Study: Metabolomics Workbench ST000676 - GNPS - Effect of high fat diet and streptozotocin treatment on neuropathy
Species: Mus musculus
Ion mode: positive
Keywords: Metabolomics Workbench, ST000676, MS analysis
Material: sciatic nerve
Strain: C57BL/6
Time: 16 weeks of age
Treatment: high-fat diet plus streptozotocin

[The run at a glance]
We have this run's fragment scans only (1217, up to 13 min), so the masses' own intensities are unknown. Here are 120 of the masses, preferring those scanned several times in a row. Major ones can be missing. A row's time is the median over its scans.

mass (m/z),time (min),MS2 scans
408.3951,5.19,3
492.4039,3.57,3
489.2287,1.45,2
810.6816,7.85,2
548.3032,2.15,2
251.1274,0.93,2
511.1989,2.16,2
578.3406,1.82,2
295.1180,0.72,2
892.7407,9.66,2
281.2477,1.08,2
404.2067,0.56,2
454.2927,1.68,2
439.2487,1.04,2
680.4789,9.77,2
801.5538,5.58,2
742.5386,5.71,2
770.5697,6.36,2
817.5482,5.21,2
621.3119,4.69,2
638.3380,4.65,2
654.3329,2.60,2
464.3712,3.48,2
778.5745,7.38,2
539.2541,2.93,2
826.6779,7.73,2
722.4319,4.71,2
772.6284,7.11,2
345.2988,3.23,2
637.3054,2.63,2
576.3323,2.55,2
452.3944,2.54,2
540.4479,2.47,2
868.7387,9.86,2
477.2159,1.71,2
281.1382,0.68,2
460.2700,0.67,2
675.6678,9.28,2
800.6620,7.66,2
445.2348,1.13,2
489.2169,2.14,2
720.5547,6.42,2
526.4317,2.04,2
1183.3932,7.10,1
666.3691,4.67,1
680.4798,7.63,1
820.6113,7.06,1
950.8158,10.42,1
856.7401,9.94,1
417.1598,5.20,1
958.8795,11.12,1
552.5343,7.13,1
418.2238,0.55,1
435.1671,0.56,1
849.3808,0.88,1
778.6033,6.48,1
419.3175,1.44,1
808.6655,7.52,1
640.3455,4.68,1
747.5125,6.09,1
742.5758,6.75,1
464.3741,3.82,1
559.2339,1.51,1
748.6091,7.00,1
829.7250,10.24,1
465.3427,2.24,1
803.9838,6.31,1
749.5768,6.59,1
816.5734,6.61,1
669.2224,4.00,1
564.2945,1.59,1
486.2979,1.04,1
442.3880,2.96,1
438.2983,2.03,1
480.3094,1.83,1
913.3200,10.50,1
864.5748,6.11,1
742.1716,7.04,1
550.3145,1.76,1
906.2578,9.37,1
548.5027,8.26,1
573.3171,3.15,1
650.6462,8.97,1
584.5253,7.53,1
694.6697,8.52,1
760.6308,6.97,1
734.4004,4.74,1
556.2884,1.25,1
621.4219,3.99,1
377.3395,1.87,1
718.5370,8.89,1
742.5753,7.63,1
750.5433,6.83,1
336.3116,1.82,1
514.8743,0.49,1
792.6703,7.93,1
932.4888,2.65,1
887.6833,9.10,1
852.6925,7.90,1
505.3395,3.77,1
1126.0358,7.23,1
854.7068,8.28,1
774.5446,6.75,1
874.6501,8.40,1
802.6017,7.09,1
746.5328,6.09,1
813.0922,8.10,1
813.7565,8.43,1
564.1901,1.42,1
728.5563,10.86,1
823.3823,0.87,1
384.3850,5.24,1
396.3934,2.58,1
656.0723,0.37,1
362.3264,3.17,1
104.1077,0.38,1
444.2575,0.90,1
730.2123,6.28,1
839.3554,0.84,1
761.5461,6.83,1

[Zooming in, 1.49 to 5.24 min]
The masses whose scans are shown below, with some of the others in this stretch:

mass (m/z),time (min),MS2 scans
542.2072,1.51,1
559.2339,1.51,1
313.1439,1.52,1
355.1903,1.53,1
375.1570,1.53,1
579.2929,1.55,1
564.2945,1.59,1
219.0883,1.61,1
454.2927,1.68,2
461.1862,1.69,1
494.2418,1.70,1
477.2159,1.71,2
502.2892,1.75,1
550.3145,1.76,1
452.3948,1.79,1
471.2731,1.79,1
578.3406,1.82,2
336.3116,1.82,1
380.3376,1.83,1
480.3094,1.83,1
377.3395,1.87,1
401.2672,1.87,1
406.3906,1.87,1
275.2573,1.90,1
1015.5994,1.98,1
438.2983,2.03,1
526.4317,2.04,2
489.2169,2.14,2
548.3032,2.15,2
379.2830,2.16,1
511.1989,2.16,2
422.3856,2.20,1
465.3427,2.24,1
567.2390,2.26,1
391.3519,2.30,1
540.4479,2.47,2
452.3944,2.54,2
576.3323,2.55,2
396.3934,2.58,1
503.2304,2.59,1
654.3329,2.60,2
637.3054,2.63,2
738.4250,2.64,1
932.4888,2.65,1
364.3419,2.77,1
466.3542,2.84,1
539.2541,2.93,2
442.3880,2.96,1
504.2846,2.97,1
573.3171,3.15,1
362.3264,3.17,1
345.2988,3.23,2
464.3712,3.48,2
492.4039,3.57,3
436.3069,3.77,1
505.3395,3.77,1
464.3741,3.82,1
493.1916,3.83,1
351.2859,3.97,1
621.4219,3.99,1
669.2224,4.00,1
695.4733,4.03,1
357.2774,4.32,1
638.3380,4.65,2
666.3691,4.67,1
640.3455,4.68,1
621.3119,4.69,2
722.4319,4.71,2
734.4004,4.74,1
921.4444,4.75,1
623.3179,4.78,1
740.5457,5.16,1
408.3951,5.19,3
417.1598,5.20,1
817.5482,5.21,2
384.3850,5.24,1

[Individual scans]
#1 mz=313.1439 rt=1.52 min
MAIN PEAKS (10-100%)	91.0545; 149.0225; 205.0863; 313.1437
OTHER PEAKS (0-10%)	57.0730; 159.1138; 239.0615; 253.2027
Likely Benzyl butyl phthalate, CCCCOC(=O)c1ccccc1C(=O)OCc1ccccc1 or a close isomer (C19H20O4, [M+H]+). (p = 0.71). Class: Benzene and substituted derivatives.
Peak assignments: m/z 91.0545 C7H7+; m/z 149.0225 C8H5O3+; m/z 205.0863 C12H13O3+; m/z 313.1437 C19H21O4+ (precursor)

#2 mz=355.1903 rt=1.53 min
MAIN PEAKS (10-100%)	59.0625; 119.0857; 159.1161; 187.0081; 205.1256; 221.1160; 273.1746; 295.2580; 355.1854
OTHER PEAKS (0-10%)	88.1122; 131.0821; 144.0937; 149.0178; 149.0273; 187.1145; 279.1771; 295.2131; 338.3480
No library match. No formula scored well. Low-mass fragments fit 159.1161 C12H15+, 119.0857 C9H11+, 88.1122 C5H14N+.

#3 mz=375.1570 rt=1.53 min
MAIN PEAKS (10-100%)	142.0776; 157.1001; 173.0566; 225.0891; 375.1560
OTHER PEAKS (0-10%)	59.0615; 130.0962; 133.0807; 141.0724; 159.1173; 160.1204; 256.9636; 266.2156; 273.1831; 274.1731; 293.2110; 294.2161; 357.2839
Likely formula C22H24O4 ([M+Na]+, ion C22H24NaO4+). (p = 0.77).
Peak assignments: m/z 142.0776 C11H10+•; m/z 157.1001 C12H13+; m/z 159.1173 C12H15+; m/z 173.0566 C9H10NaO2+; m/z 375.1560 C22H24NaO4+ (precursor)

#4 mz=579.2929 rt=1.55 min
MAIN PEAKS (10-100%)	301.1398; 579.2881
Best ion formula, uncertain: C32H44NaO8+. (p = 0.84).
Peak assignments: m/z 301.1398 C16H22NaO4+; m/z 579.2881 C32H44NaO8+ (precursor)

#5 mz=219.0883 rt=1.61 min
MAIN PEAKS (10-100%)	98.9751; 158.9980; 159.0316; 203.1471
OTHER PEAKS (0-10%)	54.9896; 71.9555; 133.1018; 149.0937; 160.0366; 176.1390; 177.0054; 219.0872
Likely metal adduct ion. (p = 0.71)

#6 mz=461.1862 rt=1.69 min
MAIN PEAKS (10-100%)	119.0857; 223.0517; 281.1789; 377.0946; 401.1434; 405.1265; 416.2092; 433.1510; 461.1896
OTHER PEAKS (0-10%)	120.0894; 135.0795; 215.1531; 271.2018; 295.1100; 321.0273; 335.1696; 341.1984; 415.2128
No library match. No formula scored well. Low-mass fragments fit 119.0857 C9H11+.

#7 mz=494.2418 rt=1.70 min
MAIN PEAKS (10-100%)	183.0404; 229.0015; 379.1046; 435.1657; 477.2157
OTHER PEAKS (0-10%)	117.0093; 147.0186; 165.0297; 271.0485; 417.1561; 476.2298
Best ion formula, uncertain: C22H42NO7P2+. This ion alone may not settle the call. (p = 0.62).
Peak assignments: m/z 165.0297 C5H10O4P+; m/z 229.0015 C5H11O6P2+; m/z 271.0485 C8H17O6P2+; m/z 379.1046 C15H25O7P2+; m/z 417.1561 C19H31O6P2+; m/z 477.2157 C22H39O7P2+ (NH3 lost)

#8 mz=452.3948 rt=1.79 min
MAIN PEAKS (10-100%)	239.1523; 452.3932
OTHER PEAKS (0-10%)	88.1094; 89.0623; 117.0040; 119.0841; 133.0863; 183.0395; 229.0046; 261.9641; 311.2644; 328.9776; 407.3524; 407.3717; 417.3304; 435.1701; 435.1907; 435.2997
Best ion formula, uncertain: C24H54NO6+.

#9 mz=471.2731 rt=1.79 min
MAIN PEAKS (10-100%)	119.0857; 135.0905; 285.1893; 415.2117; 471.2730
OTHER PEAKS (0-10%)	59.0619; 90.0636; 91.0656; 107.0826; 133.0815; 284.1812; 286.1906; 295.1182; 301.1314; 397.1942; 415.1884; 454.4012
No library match. No formula scored well. Precursor loses C4H8 to 415.2117. Low-mass fragments fit 119.0857 C9H11+.

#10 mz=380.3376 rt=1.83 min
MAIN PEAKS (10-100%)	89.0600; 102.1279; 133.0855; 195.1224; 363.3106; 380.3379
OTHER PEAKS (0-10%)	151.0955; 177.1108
Likely 3,6,9,12-Tetraoxatetracosan-1-ol, CCCCCCCCCCCCOCCOCCOCCOCCO or a close isomer (C20H42O5, [M+NH4]+). (p = 0.79). Class: Organooxygen compounds.
Peak assignments: m/z 151.0955 C6H15O4+; m/z 195.1224 C8H19O5+; m/z 363.3106 C20H43O5+ (NH3 lost); m/z 380.3379 C20H46NO5+ (precursor)

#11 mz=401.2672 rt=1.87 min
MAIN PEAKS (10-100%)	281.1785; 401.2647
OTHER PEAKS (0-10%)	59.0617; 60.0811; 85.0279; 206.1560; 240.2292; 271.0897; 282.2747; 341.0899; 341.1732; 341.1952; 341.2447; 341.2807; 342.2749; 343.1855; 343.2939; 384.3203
Elutes with scan 10, and the two masses fit one molecule, C20H42O5, as [M+NH4]+ there and [M+K]+ here. From this scan alone: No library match. No formula scored well. Precursor loses C2H4O2 to 341.2447. Low-mass fragments fit 85.0279 C4H5O2+, 60.0811 C3H10N+. Commonly read as 85.0279 (the acylcarnitine marker), though other structures fit.

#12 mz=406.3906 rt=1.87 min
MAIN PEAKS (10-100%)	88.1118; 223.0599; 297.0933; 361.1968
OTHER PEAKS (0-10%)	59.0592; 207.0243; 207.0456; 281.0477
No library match. No formula scored well. Low-mass fragments fit 88.1118 C5H14N+, 59.0592 C2H7N2+.

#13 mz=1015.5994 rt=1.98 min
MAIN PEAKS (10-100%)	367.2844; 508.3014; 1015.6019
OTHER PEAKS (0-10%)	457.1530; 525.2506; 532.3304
Tentatively the lipid PE 19:1 (C24H46NO8P, [2M+H]+). This ion alone may not settle the call. (p = 0.65)

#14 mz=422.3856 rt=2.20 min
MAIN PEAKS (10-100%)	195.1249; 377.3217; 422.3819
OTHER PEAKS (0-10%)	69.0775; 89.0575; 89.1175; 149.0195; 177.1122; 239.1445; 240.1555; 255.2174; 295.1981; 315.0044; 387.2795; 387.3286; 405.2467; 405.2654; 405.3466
Best ion formula, uncertain: C23H52NO5+. This scan alone may not settle the call.

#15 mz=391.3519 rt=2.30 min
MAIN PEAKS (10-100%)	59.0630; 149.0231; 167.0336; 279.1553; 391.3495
Best ion formula, uncertain: C21H47N2O4+. This ion alone may not settle the call.

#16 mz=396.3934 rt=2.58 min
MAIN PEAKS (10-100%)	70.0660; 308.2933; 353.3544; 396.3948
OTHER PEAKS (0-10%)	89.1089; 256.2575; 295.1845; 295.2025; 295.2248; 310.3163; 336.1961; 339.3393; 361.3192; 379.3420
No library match. Tentative formulas, best first: C24H50N3O+ 0.10. Low-mass fragments fit 70.0660 C4H8N+. Commonly read as 70.0660 (proline immonium), though other structures fit.

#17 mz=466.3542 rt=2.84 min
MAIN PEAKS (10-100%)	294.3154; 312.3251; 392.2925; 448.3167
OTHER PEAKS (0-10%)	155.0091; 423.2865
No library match. Tentative formulas, best first: C27H48NO5+ 0.41.

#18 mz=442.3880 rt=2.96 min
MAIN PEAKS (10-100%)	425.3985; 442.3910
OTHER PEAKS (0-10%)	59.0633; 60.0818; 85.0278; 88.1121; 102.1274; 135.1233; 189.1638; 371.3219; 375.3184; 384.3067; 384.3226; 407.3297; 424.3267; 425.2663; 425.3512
Best ion formula, uncertain: C26H52NO4+. This scan alone may not settle the call.

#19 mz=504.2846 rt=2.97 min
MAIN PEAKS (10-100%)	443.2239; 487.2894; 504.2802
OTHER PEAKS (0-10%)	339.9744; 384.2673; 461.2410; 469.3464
Ion formula C23H48KNO6P+; adduct and structure open. This ion alone may not settle the call.

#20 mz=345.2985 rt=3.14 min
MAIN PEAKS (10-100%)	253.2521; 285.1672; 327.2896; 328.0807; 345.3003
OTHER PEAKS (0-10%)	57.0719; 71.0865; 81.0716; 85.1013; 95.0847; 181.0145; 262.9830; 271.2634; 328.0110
Tentatively the lipid MG 17:0 (C20H40O4, [M+H]+). (p = 0.54).
Peak assignments: m/z 95.0847 C7H11+; m/z 253.2521 C17H33O+ (C3H8O3 lost); m/z 271.2634 C17H35O2+ (C3H6O2 lost); m/z 327.2896 C20H39O3+ (H2O lost); m/z 345.3003 C20H41O4+ (precursor)

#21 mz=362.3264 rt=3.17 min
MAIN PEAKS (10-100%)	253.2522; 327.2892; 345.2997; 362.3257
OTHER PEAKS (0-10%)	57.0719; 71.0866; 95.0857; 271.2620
Appears at about the same time as scan 20, and together they fit one molecule, C20H40O4, as [M+H]+ there and [M+NH4]+ here. Likely the lipid MG 17:0 (C20H40O4, [M+NH4]+). (p = 0.83).
Peak assignments: m/z 95.0857 C7H11+; m/z 253.2522 C17H33O+; m/z 271.2620 C17H35O2+ (C3H9NO2 lost); m/z 327.2892 C20H39O3+ (H2O + NH3 lost); m/z 345.2997 C20H41O4+ (NH3 lost); m/z 362.3257 C20H44NO4+ (precursor)

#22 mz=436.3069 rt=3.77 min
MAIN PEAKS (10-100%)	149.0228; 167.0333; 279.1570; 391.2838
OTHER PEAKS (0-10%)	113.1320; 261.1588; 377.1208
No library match. Tentative formulas, best first: C25H42NO5+ 0.81. Under C25H42NO5+: fragment formulas: 391.2838 C24H39O4+, 279.1570 C16H23O4+, 167.0333 C8H7O4+, 149.0228 C8H5O3+, 113.1320 C8H17+. Precursor loses CH3NO to 391.2838.

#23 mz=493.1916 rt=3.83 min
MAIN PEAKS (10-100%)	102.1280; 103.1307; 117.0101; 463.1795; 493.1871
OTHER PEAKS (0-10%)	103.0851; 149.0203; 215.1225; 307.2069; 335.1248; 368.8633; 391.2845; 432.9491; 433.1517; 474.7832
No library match. No formula scored well. Precursor loses CH2O to 463.1795. Low-mass fragments fit 102.1280 C6H16N+.

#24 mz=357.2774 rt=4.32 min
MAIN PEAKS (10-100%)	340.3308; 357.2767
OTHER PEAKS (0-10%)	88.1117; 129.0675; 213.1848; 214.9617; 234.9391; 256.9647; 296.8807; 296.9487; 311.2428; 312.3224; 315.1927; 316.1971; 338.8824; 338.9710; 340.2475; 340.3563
Best ion formula, uncertain: C24H37O2+. This ion alone may not settle the call.

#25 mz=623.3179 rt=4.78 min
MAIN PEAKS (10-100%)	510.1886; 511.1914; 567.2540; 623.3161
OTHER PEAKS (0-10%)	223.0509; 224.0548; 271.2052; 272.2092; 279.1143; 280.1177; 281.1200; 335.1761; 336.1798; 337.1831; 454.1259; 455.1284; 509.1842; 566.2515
Best ion formula, uncertain: C33H51O7P2+. The selected precursor is its M+2 isotope peak.

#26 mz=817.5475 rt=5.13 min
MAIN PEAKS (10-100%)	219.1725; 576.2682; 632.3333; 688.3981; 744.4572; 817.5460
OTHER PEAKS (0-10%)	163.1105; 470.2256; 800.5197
Best ion formula, uncertain: C48H73N4O7+. This scan alone may not settle the call. (p = 0.70).
Peak assignments: m/z 163.1105 C11H15O+; m/z 576.2682 C32H38N3O7+; m/z 632.3333 C36H46N3O7+; m/z 688.3981 C40H54N3O7+; m/z 744.4572 C44H62N3O7+ (C4H11N lost); m/z 800.5197 C48H70N3O7+ (NH3 lost); m/z 817.5460 C48H73N4O7+ (precursor)

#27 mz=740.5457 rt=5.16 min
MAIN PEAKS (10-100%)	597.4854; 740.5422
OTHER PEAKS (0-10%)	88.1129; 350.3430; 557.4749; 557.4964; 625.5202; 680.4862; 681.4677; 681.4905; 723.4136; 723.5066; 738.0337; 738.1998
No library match. Tentative formulas, best first: C45H74NO7+ 0.18. Precursor loses C3H9N to 681.4677. Low-mass fragments fit 88.1129 C5H14N+.

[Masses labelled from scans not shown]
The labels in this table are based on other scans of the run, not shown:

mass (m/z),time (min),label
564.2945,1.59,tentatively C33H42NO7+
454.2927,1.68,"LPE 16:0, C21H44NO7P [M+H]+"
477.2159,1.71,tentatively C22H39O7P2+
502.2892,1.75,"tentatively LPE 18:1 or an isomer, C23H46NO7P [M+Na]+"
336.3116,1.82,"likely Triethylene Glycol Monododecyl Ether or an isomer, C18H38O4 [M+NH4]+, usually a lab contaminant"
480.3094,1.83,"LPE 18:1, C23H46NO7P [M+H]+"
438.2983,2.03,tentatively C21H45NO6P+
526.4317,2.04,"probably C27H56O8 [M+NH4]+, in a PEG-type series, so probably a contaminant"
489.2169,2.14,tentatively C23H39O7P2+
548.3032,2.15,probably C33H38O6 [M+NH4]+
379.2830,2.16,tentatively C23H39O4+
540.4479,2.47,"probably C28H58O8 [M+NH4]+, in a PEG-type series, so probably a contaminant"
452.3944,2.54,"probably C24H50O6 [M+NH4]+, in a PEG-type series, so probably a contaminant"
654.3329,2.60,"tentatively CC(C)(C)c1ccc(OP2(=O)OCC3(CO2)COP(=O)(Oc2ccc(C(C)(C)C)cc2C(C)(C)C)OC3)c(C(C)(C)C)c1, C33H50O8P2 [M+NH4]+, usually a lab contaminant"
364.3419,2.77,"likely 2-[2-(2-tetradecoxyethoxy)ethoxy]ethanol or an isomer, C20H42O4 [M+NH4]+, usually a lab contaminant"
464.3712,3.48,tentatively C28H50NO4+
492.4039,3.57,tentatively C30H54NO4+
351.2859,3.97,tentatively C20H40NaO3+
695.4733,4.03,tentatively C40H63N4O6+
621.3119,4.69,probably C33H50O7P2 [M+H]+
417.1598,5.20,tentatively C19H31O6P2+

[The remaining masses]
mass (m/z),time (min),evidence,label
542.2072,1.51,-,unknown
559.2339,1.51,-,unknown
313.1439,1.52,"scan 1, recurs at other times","likely Benzyl butyl phthalate or an isomer, C19H20O4 [M+H]+, usually a lab contaminant (perhaps background, or a peak's tail)"
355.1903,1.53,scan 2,unknown
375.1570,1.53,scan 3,probably C22H24O4 [M+Na]+
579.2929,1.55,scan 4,tentatively C32H44NaO8+
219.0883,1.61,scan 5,probably a metal adduct ion
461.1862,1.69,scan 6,unknown
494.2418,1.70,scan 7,tentatively C22H42NO7P2+
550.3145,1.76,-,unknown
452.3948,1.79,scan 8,tentatively C24H54NO6+
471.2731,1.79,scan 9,unknown
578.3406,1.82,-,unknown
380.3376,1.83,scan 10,"likely 3,6,9,12-Tetraoxatetracosan-1-ol or an isomer, C20H42O5 [M+NH4]+, usually a lab contaminant"
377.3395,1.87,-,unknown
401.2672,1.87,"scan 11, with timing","probably [M+K]+ of the molecule that gives 380.3376 (likely 3,6,9,12-Tetraoxatetracosan-1-ol or an isomer), usually a lab contaminant"
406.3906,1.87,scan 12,unknown
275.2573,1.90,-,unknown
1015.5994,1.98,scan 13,"tentatively PE 19:1, C24H46NO8P [2M+H]+"
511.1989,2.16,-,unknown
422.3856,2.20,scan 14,tentatively C23H52NO5+
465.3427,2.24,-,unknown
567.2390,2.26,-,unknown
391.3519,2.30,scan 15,tentatively C21H47N2O4+
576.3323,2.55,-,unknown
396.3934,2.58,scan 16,unknown
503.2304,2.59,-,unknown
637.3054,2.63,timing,"probably [M+H]+ of the molecule that gives 654.3329 (C33H50O8P2), usually a lab contaminant"
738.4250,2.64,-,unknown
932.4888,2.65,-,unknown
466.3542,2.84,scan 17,unknown
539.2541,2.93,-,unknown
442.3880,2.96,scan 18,tentatively C26H52NO4+
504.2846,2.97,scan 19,probably C23H48KNO6P+
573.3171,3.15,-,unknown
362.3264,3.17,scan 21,"likely MG 17:0, C20H40O4 [M+NH4]+"
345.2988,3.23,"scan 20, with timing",probably [M+H]+ of the molecule that gives 362.3264 (likely MG 17:0)
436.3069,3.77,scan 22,unknown
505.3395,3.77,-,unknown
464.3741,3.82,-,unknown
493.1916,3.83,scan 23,unknown
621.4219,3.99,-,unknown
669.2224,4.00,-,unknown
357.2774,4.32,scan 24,tentatively C24H37O2+
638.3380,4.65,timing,probably [M+NH4]+ of the molecule that gives 621.3119 (C33H50O7P2)
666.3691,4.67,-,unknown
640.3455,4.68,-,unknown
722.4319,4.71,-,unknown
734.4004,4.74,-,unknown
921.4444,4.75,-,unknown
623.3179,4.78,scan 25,perhaps an isotope peak of C33H51O7P2+
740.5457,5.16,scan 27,unknown
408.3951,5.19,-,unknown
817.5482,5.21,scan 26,tentatively C48H73N4O7+
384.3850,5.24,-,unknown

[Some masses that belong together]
- At 1.83 min, 2 masses probably come from one molecule, likely 3,6,9,12-Tetraoxatetracosan-1-ol or an isomer (C20H42O5), usually a lab contaminant: 380.3376 [M+NH4]+ and 401.2672 [M+K]+.
- At 2.60 min, 2 masses probably come from one molecule, tentatively CC(C)(C)c1ccc(OP2(=O)OCC3(CO2)COP(=O)(Oc2ccc(C(C)(C)C)cc2C(C)(C)C)OC3)c(C(C)(C)C)c1 (C33H50O8P2), usually a lab contaminant: 654.3329 [M+NH4]+ and 637.3054 [M+H]+.
- At 3.17 min, 2 masses probably come from one molecule, likely MG 17:0 (C20H40O4): 362.3264 [M+NH4]+ and 345.2988 [M+H]+.
- At 4.69 min, 2 masses probably come from one molecule, C33H50O7P2: 621.3119 [M+H]+ and 638.3380 [M+NH4]+.